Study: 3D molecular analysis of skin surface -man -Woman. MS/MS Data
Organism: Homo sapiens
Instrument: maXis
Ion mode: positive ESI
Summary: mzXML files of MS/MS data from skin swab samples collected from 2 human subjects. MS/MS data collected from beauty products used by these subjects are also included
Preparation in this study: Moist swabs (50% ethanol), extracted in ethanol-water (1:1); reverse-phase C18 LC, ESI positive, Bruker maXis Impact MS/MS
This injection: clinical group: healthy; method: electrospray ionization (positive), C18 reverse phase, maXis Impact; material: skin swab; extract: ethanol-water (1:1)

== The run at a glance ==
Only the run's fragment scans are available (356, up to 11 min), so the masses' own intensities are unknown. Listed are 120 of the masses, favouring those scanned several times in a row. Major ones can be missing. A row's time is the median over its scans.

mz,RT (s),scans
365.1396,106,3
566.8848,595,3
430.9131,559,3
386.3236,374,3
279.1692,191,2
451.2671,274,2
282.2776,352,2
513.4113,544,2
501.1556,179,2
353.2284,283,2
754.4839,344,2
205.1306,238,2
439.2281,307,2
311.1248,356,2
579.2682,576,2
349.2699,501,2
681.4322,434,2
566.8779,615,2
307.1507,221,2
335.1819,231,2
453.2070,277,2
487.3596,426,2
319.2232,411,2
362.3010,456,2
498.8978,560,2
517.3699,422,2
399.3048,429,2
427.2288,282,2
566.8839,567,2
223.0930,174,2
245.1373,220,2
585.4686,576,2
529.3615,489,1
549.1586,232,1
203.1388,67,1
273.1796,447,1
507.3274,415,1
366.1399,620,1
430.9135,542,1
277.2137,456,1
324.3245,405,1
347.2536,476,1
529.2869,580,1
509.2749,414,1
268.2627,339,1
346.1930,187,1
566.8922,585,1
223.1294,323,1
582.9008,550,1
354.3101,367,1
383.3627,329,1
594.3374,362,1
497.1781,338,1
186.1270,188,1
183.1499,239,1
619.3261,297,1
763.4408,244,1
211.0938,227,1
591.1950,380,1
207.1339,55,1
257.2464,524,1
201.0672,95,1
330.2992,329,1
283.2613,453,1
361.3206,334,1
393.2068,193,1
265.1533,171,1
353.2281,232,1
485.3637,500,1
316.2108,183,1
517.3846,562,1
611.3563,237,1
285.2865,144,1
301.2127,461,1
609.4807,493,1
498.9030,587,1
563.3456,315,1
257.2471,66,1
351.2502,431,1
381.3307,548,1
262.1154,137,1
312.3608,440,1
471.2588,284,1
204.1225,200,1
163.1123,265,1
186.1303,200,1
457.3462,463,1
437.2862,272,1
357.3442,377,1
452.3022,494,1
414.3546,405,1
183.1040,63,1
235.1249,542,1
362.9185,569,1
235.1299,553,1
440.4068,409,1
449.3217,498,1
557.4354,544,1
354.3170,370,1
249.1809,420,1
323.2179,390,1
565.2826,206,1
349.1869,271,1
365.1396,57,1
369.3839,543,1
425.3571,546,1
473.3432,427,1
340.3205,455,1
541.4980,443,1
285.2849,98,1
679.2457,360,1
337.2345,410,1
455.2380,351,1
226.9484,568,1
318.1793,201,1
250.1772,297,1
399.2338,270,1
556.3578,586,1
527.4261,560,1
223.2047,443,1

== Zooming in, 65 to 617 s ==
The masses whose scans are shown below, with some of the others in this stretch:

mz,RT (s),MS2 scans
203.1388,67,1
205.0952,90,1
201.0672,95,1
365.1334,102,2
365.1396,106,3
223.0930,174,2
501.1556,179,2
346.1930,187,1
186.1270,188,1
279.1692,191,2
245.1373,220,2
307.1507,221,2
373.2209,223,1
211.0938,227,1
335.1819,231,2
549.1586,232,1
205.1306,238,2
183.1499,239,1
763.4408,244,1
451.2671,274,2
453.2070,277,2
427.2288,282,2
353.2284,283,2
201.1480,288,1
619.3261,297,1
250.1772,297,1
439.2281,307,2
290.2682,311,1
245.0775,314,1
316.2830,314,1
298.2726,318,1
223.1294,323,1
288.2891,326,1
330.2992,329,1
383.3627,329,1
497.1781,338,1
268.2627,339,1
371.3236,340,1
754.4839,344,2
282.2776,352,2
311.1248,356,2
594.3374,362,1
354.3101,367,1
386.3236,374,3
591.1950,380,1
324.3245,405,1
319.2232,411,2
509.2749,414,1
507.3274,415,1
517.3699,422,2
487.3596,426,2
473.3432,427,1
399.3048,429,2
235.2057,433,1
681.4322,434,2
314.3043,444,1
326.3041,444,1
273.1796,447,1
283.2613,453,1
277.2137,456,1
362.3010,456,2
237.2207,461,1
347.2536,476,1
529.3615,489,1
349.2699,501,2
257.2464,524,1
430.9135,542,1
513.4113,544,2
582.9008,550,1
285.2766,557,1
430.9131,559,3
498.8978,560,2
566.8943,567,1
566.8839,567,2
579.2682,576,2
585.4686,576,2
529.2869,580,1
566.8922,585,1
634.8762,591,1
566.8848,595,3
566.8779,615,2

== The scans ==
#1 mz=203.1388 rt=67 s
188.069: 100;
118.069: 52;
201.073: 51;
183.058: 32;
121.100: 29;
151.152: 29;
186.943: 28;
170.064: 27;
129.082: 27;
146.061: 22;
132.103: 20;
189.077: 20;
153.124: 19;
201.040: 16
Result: Best ion formula, uncertain: C9H19N2O3+. This spectrum alone may not be enough to confirm it. Some main peaks are unassigned, so the spectrum may be mixed.

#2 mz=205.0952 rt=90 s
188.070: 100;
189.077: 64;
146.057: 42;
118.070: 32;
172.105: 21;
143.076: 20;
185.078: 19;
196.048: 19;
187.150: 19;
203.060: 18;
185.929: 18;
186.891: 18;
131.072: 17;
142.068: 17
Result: Best ion formula, uncertain: C11H13N2O2+. Some main peaks are unassigned, so the spectrum may be mixed.

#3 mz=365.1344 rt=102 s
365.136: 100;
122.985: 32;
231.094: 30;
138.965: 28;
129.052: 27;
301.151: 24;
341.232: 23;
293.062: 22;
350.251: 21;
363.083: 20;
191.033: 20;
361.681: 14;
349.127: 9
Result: Best ion formula, uncertain: C20H22NaO5+. Another ion of the same compound would help confirm this.

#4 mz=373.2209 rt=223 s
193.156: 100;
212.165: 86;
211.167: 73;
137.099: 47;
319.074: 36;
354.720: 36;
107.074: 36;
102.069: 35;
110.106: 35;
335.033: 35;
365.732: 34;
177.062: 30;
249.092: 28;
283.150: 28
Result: Best ion formula, uncertain: C19H33O7+. This scan alone may not settle the call. Some main peaks are unassigned, so the spectrum may be mixed.

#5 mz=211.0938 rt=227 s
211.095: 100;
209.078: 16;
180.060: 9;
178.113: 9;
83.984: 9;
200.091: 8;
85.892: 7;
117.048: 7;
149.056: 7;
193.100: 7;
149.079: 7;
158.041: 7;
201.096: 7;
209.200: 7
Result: Best ion formula, uncertain: C9H16NaO4+. Another ion of the same compound would help confirm this.

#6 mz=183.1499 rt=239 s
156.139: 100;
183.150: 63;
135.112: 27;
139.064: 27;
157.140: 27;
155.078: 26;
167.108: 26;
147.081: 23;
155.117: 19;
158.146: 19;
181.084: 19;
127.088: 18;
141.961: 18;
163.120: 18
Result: Ion formula C10H19N2O+; adduct and structure open. This scan alone may not settle the call. Some main peaks are unassigned, so the spectrum may be mixed.

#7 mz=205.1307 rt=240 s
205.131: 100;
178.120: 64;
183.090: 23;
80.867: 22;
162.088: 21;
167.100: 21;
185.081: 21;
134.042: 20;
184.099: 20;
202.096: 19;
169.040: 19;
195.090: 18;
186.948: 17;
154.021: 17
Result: Best ion formula, uncertain: C10H18N2NaO+. Another ion of the same compound would help confirm this.

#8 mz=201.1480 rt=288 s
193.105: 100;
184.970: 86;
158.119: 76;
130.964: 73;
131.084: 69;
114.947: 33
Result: Best ion formula, uncertain: C11H21O3+. Another ion of the same compound would help confirm this.

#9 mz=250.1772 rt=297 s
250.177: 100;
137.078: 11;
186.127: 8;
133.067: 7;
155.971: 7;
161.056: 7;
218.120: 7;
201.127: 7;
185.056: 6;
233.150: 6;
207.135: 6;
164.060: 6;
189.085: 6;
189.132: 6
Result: Best ion formula, uncertain: C13H25NNaO2+. Another ion of the same compound would help confirm this.

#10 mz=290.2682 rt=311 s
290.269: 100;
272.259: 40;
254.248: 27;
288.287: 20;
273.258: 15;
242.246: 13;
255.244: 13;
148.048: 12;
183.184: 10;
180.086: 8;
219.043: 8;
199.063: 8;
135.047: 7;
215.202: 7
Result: Best ion formula, uncertain: C16H36NO3+.

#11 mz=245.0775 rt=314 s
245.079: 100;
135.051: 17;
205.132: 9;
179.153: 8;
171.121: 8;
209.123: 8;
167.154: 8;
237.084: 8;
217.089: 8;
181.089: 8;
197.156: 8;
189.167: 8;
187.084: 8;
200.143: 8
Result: Best ion formula, uncertain: C12H14NaO4+. Another ion of the same compound would help confirm this.

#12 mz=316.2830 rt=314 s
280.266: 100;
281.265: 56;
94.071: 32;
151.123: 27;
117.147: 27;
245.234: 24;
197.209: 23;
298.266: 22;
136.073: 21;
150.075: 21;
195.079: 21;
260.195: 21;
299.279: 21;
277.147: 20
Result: Best ion formula, uncertain: C18H38NO3+. Another ion of the same compound would help confirm this. Some main peaks are unassigned, so the spectrum may be mixed.

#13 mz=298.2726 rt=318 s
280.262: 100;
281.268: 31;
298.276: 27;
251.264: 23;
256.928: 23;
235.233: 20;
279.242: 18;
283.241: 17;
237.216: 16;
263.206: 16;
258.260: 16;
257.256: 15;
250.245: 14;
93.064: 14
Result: Best ion formula, uncertain: C18H36NO2+. This scan alone may not settle the call. Some main peaks are unassigned, so the spectrum may be mixed.

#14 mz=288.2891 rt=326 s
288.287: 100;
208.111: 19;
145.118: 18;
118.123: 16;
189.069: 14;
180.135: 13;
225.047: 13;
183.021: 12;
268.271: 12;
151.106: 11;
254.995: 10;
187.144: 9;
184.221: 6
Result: Best ion formula, uncertain: C17H38NO2+. This scan alone may not settle the call.

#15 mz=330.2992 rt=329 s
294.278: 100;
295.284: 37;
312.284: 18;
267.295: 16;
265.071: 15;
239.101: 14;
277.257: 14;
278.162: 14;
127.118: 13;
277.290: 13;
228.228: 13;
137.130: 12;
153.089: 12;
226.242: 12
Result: Best ion formula, uncertain: C19H40NO3+. Some main peaks are unassigned, so the spectrum may be mixed.

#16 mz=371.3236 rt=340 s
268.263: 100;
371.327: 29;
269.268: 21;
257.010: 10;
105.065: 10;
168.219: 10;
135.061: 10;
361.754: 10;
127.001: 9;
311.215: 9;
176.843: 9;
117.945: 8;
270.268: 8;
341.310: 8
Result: Best ion formula, uncertain: C21H43N2O3+. This scan alone may not settle the call.
Peak formulas, by exact mass: 371.327: C21H43N2O3+ (precursor); 268.263: C17H34NO+; 105.065: C3H9N2O2+

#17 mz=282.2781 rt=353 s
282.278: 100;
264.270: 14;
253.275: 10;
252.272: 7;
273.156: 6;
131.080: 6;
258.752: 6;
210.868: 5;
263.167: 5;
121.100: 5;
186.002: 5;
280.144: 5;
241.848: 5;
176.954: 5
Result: Best ion formula, uncertain: C18H36NO+.

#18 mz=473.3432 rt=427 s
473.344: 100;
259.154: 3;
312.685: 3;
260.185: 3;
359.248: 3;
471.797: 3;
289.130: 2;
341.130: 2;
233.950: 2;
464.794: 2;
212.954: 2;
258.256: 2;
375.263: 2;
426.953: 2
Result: Best ion formula, uncertain: C24H50NaO7+. Another ion of the same compound would help confirm this.

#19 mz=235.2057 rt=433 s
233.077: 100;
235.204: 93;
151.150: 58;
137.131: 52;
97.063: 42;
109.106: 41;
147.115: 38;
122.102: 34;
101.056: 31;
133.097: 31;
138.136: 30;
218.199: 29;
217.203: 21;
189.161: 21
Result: Best ion formula, uncertain: C16H27O+. This scan alone may not settle the call. Some main peaks are unassigned, so the spectrum may be mixed.

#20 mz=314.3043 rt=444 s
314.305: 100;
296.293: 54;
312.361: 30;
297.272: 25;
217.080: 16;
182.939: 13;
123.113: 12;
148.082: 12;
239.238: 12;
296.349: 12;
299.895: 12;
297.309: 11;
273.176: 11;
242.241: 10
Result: Best ion formula, uncertain: C19H40NO2+.

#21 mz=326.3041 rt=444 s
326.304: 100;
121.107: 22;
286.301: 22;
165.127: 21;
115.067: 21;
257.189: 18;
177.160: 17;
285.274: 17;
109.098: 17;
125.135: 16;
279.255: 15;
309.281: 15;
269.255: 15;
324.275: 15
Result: Best ion formula, uncertain: C20H40NO2+. Some main peaks are unassigned, so the spectrum may be mixed.

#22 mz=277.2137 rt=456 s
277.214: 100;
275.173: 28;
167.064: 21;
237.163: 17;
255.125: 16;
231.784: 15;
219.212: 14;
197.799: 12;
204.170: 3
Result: Best ion formula, uncertain: C16H30NaO2+. Another ion of the same compound would help confirm this.

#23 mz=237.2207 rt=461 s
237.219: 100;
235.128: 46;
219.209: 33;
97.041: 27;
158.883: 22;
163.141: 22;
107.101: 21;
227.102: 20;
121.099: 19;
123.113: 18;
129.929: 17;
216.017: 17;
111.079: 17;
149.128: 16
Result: Best ion formula, uncertain: C16H29O+. Another ion of the same compound would help confirm this. Some main peaks are unassigned, so the spectrum may be mixed.

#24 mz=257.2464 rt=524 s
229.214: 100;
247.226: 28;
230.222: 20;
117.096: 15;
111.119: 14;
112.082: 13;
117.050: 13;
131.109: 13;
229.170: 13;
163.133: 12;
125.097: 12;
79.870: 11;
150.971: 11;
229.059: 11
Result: Best ion formula, uncertain: C16H33O2+. Some main peaks are unassigned, so the spectrum may be mixed.

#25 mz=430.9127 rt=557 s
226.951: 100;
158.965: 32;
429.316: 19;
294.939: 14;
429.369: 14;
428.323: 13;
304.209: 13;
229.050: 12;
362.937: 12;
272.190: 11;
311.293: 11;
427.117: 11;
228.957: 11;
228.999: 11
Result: Likely salt cluster ion. This scan alone may not settle the call.

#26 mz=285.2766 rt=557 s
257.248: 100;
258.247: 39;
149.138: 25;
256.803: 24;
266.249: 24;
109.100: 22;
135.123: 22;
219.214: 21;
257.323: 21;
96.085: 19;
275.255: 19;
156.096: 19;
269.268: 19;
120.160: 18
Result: Best ion formula, uncertain: C18H37O2+. This scan alone may not settle the call. Some main peaks are unassigned, so the spectrum may be mixed.

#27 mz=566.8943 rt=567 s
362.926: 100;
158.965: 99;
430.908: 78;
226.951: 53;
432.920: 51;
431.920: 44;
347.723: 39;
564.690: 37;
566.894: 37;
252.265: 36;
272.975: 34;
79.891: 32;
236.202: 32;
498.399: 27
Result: Likely inorganic or metal-containing ion.

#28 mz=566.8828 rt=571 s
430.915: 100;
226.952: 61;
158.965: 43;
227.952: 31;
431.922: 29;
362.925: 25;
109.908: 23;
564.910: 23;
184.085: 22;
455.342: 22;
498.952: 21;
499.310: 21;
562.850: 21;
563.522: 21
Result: Likely inorganic or metal-containing ion.

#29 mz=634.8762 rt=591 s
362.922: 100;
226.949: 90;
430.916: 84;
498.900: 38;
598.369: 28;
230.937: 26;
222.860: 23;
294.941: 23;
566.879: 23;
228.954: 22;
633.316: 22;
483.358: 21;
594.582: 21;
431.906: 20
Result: Likely salt cluster ion.

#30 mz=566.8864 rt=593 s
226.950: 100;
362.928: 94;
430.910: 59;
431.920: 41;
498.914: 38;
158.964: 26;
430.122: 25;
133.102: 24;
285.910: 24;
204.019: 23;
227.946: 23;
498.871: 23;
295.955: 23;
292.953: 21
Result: Likely salt cluster ion. This scan alone may not settle the call.

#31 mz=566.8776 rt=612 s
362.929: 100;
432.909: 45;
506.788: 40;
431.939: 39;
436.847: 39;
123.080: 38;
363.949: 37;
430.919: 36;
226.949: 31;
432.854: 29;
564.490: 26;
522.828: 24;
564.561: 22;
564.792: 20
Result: Likely inorganic or metal-containing ion.

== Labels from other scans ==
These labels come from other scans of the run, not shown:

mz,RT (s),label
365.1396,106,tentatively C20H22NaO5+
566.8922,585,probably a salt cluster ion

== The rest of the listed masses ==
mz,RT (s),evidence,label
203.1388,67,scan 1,tentatively C9H19N2O3+ (the spectrum may be mixed)
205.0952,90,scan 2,tentatively C11H13N2O2+ (the spectrum may be mixed)
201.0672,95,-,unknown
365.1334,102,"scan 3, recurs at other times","tentatively C20H22NaO5+ (perhaps background, or a peak's tail)"
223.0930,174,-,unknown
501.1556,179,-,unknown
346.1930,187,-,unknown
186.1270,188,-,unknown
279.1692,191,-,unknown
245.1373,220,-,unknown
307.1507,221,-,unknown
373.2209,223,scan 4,tentatively C19H33O7+ (the spectrum may be mixed)
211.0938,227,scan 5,tentatively C9H16NaO4+
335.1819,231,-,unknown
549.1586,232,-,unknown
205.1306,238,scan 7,tentatively C10H18N2NaO+
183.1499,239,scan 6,probably C10H19N2O+ (the spectrum may be mixed)
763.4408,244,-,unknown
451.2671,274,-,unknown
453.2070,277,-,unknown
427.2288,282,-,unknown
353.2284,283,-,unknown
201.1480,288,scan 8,tentatively C11H21O3+
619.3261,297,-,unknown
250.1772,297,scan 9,tentatively C13H25NNaO2+
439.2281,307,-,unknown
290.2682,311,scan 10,tentatively C16H36NO3+
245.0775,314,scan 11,tentatively C12H14NaO4+
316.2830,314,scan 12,tentatively C18H38NO3+ (the spectrum may be mixed)
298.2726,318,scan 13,tentatively C18H36NO2+ (the spectrum may be mixed)
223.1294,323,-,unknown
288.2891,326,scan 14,tentatively C17H38NO2+
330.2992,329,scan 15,tentatively C19H40NO3+ (the spectrum may be mixed)
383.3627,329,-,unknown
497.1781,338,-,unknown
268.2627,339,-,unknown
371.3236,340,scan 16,tentatively C21H43N2O3+
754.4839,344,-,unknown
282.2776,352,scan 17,tentatively C18H36NO+
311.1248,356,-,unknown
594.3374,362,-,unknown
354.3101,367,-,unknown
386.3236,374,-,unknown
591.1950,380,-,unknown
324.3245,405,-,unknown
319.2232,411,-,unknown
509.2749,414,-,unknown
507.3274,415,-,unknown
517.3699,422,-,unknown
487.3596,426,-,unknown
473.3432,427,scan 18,tentatively C24H50NaO7+
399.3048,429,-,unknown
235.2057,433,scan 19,tentatively C16H27O+ (the spectrum may be mixed)
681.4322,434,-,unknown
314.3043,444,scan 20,tentatively C19H40NO2+
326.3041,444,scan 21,tentatively C20H40NO2+ (the spectrum may be mixed)
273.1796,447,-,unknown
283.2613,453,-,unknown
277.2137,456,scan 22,tentatively C16H30NaO2+
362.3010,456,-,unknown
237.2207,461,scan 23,tentatively C16H29O+ (the spectrum may be mixed)
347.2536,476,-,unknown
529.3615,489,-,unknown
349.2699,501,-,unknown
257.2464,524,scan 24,tentatively C16H33O2+ (the spectrum may be mixed)
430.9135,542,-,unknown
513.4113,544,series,"probably a PEG-type polymer or detergent, one of a series with steps of C2H4O"
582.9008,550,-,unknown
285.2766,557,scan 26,tentatively C18H37O2+ (the spectrum may be mixed)
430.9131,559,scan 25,probably a salt cluster ion
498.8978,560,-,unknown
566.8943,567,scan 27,probably an inorganic or metal-containing ion
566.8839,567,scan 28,probably an inorganic or metal-containing ion
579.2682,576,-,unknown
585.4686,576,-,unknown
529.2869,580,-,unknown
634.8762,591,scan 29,probably a salt cluster ion
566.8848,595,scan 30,probably a salt cluster ion
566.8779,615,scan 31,probably an inorganic or metal-containing ion